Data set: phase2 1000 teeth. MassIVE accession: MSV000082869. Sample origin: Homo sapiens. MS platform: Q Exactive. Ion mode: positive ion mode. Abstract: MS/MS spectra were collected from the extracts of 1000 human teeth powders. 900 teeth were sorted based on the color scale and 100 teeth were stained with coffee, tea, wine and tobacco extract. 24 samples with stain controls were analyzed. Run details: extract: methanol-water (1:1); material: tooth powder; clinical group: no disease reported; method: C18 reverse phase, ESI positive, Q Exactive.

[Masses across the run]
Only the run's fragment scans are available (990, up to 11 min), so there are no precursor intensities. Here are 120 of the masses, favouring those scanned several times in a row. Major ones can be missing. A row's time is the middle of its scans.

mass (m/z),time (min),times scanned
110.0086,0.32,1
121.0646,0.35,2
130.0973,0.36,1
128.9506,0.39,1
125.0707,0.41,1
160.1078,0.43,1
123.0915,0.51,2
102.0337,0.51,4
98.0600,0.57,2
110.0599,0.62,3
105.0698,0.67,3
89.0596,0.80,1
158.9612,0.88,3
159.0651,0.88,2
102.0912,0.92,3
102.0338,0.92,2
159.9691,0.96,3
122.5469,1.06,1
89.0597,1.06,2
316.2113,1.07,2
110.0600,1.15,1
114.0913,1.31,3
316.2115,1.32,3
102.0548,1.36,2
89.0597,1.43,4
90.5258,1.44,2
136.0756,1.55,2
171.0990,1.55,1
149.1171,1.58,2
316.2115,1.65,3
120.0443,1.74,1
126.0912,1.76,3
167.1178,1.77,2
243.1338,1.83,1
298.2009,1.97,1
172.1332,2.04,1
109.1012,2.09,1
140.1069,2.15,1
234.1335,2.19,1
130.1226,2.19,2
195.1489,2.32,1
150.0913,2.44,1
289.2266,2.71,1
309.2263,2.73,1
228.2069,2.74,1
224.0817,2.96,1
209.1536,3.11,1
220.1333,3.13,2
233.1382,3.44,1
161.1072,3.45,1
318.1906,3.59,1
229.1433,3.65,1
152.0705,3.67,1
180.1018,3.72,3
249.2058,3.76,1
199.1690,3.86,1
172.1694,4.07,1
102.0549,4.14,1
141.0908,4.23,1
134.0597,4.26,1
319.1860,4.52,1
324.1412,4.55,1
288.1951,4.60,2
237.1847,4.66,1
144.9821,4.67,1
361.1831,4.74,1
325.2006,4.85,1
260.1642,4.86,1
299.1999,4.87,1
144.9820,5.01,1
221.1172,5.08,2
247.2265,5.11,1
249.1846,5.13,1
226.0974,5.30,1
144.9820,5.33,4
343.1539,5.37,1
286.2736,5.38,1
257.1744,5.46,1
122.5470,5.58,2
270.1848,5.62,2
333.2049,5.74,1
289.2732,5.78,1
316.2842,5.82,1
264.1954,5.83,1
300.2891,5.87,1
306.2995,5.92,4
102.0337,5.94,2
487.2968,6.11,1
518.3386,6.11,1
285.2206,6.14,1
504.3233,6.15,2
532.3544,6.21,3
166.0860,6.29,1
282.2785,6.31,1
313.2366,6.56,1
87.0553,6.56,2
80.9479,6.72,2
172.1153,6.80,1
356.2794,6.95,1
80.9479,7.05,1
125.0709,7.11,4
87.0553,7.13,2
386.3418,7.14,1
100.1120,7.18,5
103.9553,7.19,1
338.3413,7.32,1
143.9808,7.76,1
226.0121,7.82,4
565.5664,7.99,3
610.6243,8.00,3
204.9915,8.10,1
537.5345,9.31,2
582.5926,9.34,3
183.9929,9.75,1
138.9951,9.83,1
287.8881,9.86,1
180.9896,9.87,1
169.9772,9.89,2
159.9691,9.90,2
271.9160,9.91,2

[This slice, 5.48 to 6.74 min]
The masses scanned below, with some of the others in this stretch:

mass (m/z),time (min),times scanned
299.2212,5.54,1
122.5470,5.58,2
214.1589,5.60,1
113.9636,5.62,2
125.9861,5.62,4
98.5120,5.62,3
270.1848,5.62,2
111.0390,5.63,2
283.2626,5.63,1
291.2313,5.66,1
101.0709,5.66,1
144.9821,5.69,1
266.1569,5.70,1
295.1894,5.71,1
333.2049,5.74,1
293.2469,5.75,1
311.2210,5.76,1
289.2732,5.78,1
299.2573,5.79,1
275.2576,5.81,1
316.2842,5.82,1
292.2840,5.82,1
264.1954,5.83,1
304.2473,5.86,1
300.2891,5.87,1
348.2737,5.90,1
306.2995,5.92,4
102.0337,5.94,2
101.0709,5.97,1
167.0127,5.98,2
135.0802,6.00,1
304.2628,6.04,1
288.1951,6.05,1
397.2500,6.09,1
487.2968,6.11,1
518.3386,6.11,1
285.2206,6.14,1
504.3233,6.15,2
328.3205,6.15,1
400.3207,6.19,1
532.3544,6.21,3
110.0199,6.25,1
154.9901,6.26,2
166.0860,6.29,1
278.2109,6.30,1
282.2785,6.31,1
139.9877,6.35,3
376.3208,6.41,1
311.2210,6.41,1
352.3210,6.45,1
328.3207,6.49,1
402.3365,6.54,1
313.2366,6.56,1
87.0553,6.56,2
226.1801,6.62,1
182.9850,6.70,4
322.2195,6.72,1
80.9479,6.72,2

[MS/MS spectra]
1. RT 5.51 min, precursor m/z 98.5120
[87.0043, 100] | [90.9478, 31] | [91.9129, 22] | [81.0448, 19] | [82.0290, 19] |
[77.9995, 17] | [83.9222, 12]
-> No annotation.

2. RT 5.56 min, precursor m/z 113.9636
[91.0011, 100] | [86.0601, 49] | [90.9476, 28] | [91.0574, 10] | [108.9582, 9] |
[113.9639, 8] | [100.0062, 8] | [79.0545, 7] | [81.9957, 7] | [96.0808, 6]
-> Unassigned.

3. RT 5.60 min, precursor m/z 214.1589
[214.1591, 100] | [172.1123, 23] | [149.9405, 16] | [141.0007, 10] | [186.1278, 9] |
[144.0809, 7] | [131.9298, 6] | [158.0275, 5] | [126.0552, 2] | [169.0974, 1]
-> Best ion formula, uncertain: C15H20N+. Estimated probability 0.82.
Peak assignments:
- 144.0809 C10H10N+ loss of C5H10
- 172.1123 C12H14N+ loss of C3H6
- 186.1278 C13H16N+ loss of C2H4
- 214.1591 C15H20N+ (precursor)

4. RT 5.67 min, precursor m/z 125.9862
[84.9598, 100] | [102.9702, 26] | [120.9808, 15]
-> Probably not a sample metabolite as such: calcium adduct ion, CaC3H4NO2+. Estimated probability 0.65.

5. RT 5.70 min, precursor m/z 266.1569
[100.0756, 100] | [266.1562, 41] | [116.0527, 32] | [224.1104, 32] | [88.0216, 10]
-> Ion C15H24NOS+, likely [M+H]+ of C15H23NOS; structure open. Estimated probability 0.74.
Peak assignments:
- 88.0216 C3H6NS+
- 100.0756 C5H10NO+
- 116.0527 C5H10NS+
- 224.1104 C12H18NOS+ loss of C3H6
- 266.1562 C15H24NOS+ (precursor)

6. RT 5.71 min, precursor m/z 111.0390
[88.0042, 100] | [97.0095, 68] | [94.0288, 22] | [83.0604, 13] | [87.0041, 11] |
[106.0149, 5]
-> Unassigned.

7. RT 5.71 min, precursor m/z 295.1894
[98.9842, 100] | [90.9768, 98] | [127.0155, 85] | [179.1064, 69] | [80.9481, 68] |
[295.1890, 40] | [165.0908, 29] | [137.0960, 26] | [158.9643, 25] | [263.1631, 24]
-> Composition C17H27O4+; not identified further. A better scan would help confirm this. Some main peaks are unassigned, so the spectrum may be mixed.

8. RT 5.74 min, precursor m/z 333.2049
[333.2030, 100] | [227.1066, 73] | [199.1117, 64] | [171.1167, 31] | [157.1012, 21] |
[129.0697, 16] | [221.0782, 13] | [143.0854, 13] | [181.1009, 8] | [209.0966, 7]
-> Fragments with one fitting formula: 171.1167 C13H15+, 157.1012 C12H13+, 143.0854 C11H11+, 129.0697 C10H9+. Ranked ion formulas (unconfirmed): C20H29O4+ 0.12.

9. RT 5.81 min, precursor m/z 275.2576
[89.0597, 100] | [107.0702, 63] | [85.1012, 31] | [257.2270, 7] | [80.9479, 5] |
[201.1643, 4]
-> [M+H]+ of C16H34O3; probably 2-(2-dodecoxyethoxy)ethanol, CCCCCCCCCCCCOCCOCCO or a near isomer. Estimated probability 0.75. Likely class: Organooxygen compounds.
Peak assignments:
- 85.1012 C6H13+
- 107.0702 C4H11O3+

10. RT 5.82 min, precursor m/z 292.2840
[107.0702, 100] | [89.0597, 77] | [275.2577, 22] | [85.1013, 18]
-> Comes out with scan 9, and together they fit one molecule, C16H34O3, as [M+H]+ there and [M+NH4]+ here. Tentatively 2-(2-dodecoxyethoxy)ethanol, CCCCCCCCCCCCOCCOCCO or a related isomer (C16H34O3, [M+NH4]+). Estimated probability 0.54. Likely class: Organooxygen compounds.
Peak assignments:
- 85.1013 C6H13+
- 107.0702 C4H11O3+
- 275.2577 C16H35O3+ loss of NH3

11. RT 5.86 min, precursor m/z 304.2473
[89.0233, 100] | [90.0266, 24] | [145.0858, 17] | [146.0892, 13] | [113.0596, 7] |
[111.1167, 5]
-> Fragments with one fitting formula: 145.0858 C7H13O3+, 111.1167 C8H15+, 89.0233 C3H5O3+. Ranked ion formulas (unconfirmed): C16H34NO4+ 0.38.

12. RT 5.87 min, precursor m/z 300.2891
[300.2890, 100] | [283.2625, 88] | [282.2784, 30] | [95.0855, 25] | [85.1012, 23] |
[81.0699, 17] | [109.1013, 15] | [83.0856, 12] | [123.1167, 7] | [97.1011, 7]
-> [M+H]+ of C18H37NO2; probably Palmitoylethanolamide, CCCCCCCCCCCCCCCC(=O)NCCO or a near isomer. Estimated probability 0.76. Likely class: Organonitrogen compounds.
Peak assignments:
- 81.0699 C6H9+
- 83.0856 C6H11+
- 85.1012 C6H13+
- 95.0855 C7H11+
- 97.1011 C7H13+
- 109.1013 C8H13+
- 123.1167 C9H15+
- 282.2784 C18H36NO+ loss of H2O
- 283.2625 C18H35O2+ loss of NH3
- 300.2890 C18H38NO2+ (precursor)

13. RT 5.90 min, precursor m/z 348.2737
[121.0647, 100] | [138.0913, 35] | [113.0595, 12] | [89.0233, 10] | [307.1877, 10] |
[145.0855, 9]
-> Best ion formula, uncertain: C18H38NO5+. A better scan would help confirm this. Estimated probability 0.82.
Peak assignments:
- 89.0233 C3H5O3+
- 113.0595 C6H9O2+
- 121.0647 C8H9O+
- 138.0913 C8H12NO+
- 145.0855 C7H13O3+

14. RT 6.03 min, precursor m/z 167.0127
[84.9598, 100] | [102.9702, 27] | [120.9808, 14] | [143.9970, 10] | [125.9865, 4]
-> Reads as inorganic or metal-containing ion. Estimated probability 0.80.

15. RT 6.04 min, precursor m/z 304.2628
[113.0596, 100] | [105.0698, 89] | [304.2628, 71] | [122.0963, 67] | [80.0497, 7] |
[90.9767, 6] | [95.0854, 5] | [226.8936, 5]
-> [M+H]+ of C20H33NO; probably Phenylethylamide 303.3, CCCCCCCCCCCC(=O)NCCc1ccccc1 or a near isomer. Estimated probability 0.72.
Peak assignments:
- 80.0497 C5H6N+
- 95.0854 C7H11+
- 105.0698 C8H9+
- 122.0963 C8H12N+
- 304.2628 C20H34NO+ (precursor)

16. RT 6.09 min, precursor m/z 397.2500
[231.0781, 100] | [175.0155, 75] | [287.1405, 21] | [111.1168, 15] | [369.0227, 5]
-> Best ion formula, uncertain: C24H38KO2+. This ion alone may not settle the call. Estimated probability 0.80.
Peak assignments:
- 111.1168 C8H15+
- 175.0155 C8H8KO2+
- 231.0781 C12H16KO2+
- 287.1405 C16H24KO2+

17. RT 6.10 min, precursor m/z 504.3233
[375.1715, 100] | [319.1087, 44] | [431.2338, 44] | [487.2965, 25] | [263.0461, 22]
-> [M+NH4]+ of C29H43O4P; best candidate, uncertain: CC(C)(C)c1cc2c(c(C(C)(C)C)c1)OP(=O)(O)Oc1c(cc(C(C)(C)C)cc1C(C)(C)C)C2. Estimated probability 0.63.
Chance of each structure for C29H43O4P [M+NH4]+:
- CC(C)(C)c1cc2c(c(C(C)(C)C)c1)OP(=O)(O)Oc1c(cc(C(C)(C)C)cc1C(C)(C)C)C2 0.63
- something else 0.37
Peak assignments:
- 263.0461 C13H12O4P+
- 319.1087 C17H20O4P+
- 375.1715 C21H28O4P+
- 431.2338 C25H36O4P+ loss of C4H11N
- 487.2965 C29H44O4P+ loss of NH3

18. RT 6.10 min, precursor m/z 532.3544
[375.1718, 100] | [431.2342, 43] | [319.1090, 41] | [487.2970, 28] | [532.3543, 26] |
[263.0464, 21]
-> Losses from the precursor: C2H7N to 487.2970. Ranked ion formulas (unconfirmed): C31H51NO4P+ 0.37.

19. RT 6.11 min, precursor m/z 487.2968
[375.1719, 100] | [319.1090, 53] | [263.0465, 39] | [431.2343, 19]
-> Elutes with scan 17, and together they fit one molecule, C29H43O4P, as [M+NH4]+ there and [M+H]+ here. [M+H]+ of C29H43O4P; best candidate, uncertain: CC(C)(C)c1cc2c(c(C(C)(C)C)c1)OP(=O)(O)Oc1c(cc(C(C)(C)C)cc1C(C)(C)C)C2. Estimated probability 0.54.
Chance of each structure for C29H43O4P [M+H]+:
- CC(C)(C)c1cc2c(c(C(C)(C)C)c1)OP(=O)(O)Oc1c(cc(C(C)(C)C)cc1C(C)(C)C)C2 0.54
- CC(C)(C)c1ccc2c(C(C)(C)C)c1Cc1c(C(C)(C)C)ccc(c1C(C)(C)C)OP(=O)(O)O2 0.04
- COP1(=O)Oc2c(cc(C(C)(C)C)cc2C(C)(C)C)-c2cc(C(C)(C)C)cc(C(C)(C)C)c2O1 0.04
- CC(C)(C)c1cc2c(c(C(C)(C)C)c1)Cc1c(cc(C(C)(C)C)cc1C(C)(C)C)OP(=O)(O)O2 0.04
- something else 0.34
Peak assignments:
- 263.0465 C13H12O4P+
- 319.1090 C17H20O4P+
- 375.1719 C21H28O4P+
- 431.2343 C25H36O4P+ loss of C4H8

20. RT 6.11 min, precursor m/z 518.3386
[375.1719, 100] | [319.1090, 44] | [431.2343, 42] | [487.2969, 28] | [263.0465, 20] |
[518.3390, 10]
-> Losses from the precursor: CH5N to 487.2969. Ranked ion formulas (unconfirmed): C30H49NO4P+ 0.38.

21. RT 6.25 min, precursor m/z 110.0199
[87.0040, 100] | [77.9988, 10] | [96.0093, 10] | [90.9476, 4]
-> Reads as inorganic or metal-containing ion. A better scan would help confirm this. Estimated probability 0.90.

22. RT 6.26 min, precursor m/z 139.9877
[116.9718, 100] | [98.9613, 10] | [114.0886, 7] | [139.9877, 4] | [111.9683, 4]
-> Reads as inorganic or metal-containing ion. A better scan would help confirm this. Estimated probability 0.78.

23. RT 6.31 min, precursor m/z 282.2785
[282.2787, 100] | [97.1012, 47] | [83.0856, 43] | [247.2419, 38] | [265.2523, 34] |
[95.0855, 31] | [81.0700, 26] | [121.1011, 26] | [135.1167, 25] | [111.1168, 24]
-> A weak lead: FA 18:1 amide, C18H35NO, [M+H]+. Estimated probability 0.52.
Peak assignments:
- 81.0700 C6H9+
- 83.0856 C6H11+
- 95.0855 C7H11+
- 97.1012 C7H13+
- 111.1168 C8H15+
- 121.1011 C9H13+
- 135.1167 C10H15+
- 247.2419 C18H31+ loss of H2O + NH3
- 265.2523 C18H33O+ loss of NH3
- 282.2787 C18H36NO+ (precursor)

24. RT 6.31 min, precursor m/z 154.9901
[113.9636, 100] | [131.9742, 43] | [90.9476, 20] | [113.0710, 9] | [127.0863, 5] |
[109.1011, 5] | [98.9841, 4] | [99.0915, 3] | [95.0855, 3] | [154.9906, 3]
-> Reads as inorganic or metal-containing ion. Estimated probability 0.80.

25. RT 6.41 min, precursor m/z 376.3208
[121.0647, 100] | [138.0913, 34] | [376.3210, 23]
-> [M+H]+ of C24H41NO2; probably N-[2-(4-hydroxyphenyl)ethyl]hexadecanamide, CCCCCCCCCCCCCCCC(=O)NCCc1ccc(O)cc1 or a near isomer. Estimated probability 0.85. Likely class: Phenols.
Chance of each structure for C24H41NO2 [M+H]+:
- N-[2-(4-hydroxyphenyl)ethyl]hexadecanamide, CCCCCCCCCCCCCCCC(=O)NCCc1ccc(O)cc1 0.49
- something else 0.51
Peak assignments:
- 121.0647 C8H9O+
- 138.0913 C8H12NO+
- 376.3210 C24H42NO2+ (precursor)

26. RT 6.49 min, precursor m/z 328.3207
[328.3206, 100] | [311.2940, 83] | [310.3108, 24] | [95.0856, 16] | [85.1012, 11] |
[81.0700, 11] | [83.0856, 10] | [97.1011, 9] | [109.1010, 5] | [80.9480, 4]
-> [M+H]+ of C20H41NO2; probably NAE 18:0, CCCCCCCCCCCCCCCCCC(=O)NCCO or a near isomer. Estimated probability 0.82. Likely class: Organonitrogen compounds.
Peak assignments:
- 81.0700 C6H9+
- 83.0856 C6H11+
- 85.1012 C6H13+
- 95.0856 C7H11+
- 97.1011 C7H13+
- 109.1010 C8H13+
- 310.3108 C20H40NO+ loss of H2O
- 311.2940 C20H39O2+ loss of NH3
- 328.3206 C20H42NO2+ (precursor)

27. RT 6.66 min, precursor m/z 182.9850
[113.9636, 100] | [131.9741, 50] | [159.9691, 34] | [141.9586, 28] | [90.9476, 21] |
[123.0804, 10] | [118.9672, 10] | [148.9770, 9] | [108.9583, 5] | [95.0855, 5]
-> Reads as inorganic or metal-containing ion. Estimated probability 0.80.

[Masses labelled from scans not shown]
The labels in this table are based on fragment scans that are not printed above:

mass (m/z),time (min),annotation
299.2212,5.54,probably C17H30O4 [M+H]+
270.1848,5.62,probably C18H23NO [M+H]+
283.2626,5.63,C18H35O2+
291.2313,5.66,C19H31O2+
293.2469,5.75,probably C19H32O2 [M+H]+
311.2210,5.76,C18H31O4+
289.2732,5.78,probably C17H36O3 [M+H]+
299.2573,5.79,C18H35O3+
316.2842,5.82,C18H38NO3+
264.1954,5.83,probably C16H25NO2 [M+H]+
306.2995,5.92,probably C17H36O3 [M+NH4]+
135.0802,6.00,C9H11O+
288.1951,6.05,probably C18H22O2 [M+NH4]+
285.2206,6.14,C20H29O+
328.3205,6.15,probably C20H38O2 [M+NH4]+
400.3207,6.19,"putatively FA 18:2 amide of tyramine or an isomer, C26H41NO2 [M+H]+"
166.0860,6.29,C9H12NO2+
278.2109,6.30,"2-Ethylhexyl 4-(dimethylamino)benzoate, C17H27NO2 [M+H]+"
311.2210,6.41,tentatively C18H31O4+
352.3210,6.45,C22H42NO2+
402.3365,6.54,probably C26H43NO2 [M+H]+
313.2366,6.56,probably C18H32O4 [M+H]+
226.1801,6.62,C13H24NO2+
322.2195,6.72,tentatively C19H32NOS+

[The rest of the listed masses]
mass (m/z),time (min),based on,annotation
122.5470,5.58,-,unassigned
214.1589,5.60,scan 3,tentatively C15H20N+
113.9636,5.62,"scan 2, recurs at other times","unassigned (perhaps background, or a peak's tail)"
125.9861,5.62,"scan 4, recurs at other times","probably a calcium adduct ion (perhaps background, or a peak's tail)"
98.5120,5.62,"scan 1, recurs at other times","unassigned (perhaps background, or a peak's tail)"
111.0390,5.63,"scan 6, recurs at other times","unassigned (perhaps background, or a peak's tail)"
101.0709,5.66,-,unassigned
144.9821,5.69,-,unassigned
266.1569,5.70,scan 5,probably C15H23NOS [M+H]+
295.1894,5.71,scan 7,probably C17H27O4+ (the spectrum may be mixed)
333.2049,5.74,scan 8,unassigned
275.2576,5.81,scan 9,"likely 2-(2-dodecoxyethoxy)ethanol or an isomer, C16H34O3 [M+H]+, usually a lab contaminant"
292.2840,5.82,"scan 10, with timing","probably [M+NH4]+ of the molecule that gives 275.2576 (likely 2-(2-dodecoxyethoxy)ethanol or an isomer), usually a lab contaminant"
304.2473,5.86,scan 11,unassigned
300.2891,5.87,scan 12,"likely Palmitoylethanolamide or an isomer, C18H37NO2 [M+H]+"
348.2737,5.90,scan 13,tentatively C18H38NO5+
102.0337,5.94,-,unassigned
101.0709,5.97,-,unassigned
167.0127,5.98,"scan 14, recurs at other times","probably an inorganic or metal-containing ion (perhaps background, or a peak's tail)"
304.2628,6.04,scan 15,"likely Phenylethylamide 303.3 or an isomer, C20H33NO [M+H]+"
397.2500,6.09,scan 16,tentatively C24H38KO2+
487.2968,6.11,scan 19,"tentatively CC(C)(C)c1cc2c(c(C(C)(C)C)c1)OP(=O)(O)Oc1c(cc(C(C)(C)C)cc1C(C)(C)C)C2, C29H43O4P [M+H]+, usually a lab contaminant"
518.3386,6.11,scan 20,unassigned
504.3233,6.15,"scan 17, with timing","probably [M+NH4]+ of the molecule that gives 487.2968 (C29H43O4P), usually a lab contaminant"
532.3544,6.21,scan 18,unassigned
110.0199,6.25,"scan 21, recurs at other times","probably an inorganic or metal-containing ion (perhaps background, or a peak's tail)"
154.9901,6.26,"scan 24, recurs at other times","probably an inorganic or metal-containing ion (perhaps background, or a peak's tail)"
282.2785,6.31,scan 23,"tentatively FA 18:1 amide, C18H35NO [M+H]+, usually a lab contaminant"
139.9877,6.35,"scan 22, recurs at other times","probably an inorganic or metal-containing ion (perhaps background, or a peak's tail)"
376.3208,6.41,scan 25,"likely N-[2-(4-hydroxyphenyl)ethyl]hexadecanamide or an isomer, C24H41NO2 [M+H]+"
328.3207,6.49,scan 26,"likely NAE 18:0 or an isomer, C20H41NO2 [M+H]+"
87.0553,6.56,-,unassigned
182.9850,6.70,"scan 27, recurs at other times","probably an inorganic or metal-containing ion (perhaps background, or a peak's tail)"
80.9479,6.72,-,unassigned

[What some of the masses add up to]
- At 5.81 min, 2 masses probably come from one molecule, likely 2-(2-dodecoxyethoxy)ethanol or an isomer (C16H34O3), usually a lab contaminant: 275.2576 [M+H]+ and 292.2840 [M+NH4]+.
- At 6.11 min, 2 masses probably come from one molecule, tentatively CC(C)(C)c1cc2c(c(C(C)(C)C)c1)OP(=O)(O)Oc1c(cc(C(C)(C)C)cc1C(C)(C)C)C2 (C29H43O4P), usually a lab contaminant: 487.2968 [M+H]+ and 504.3233 [M+NH4]+.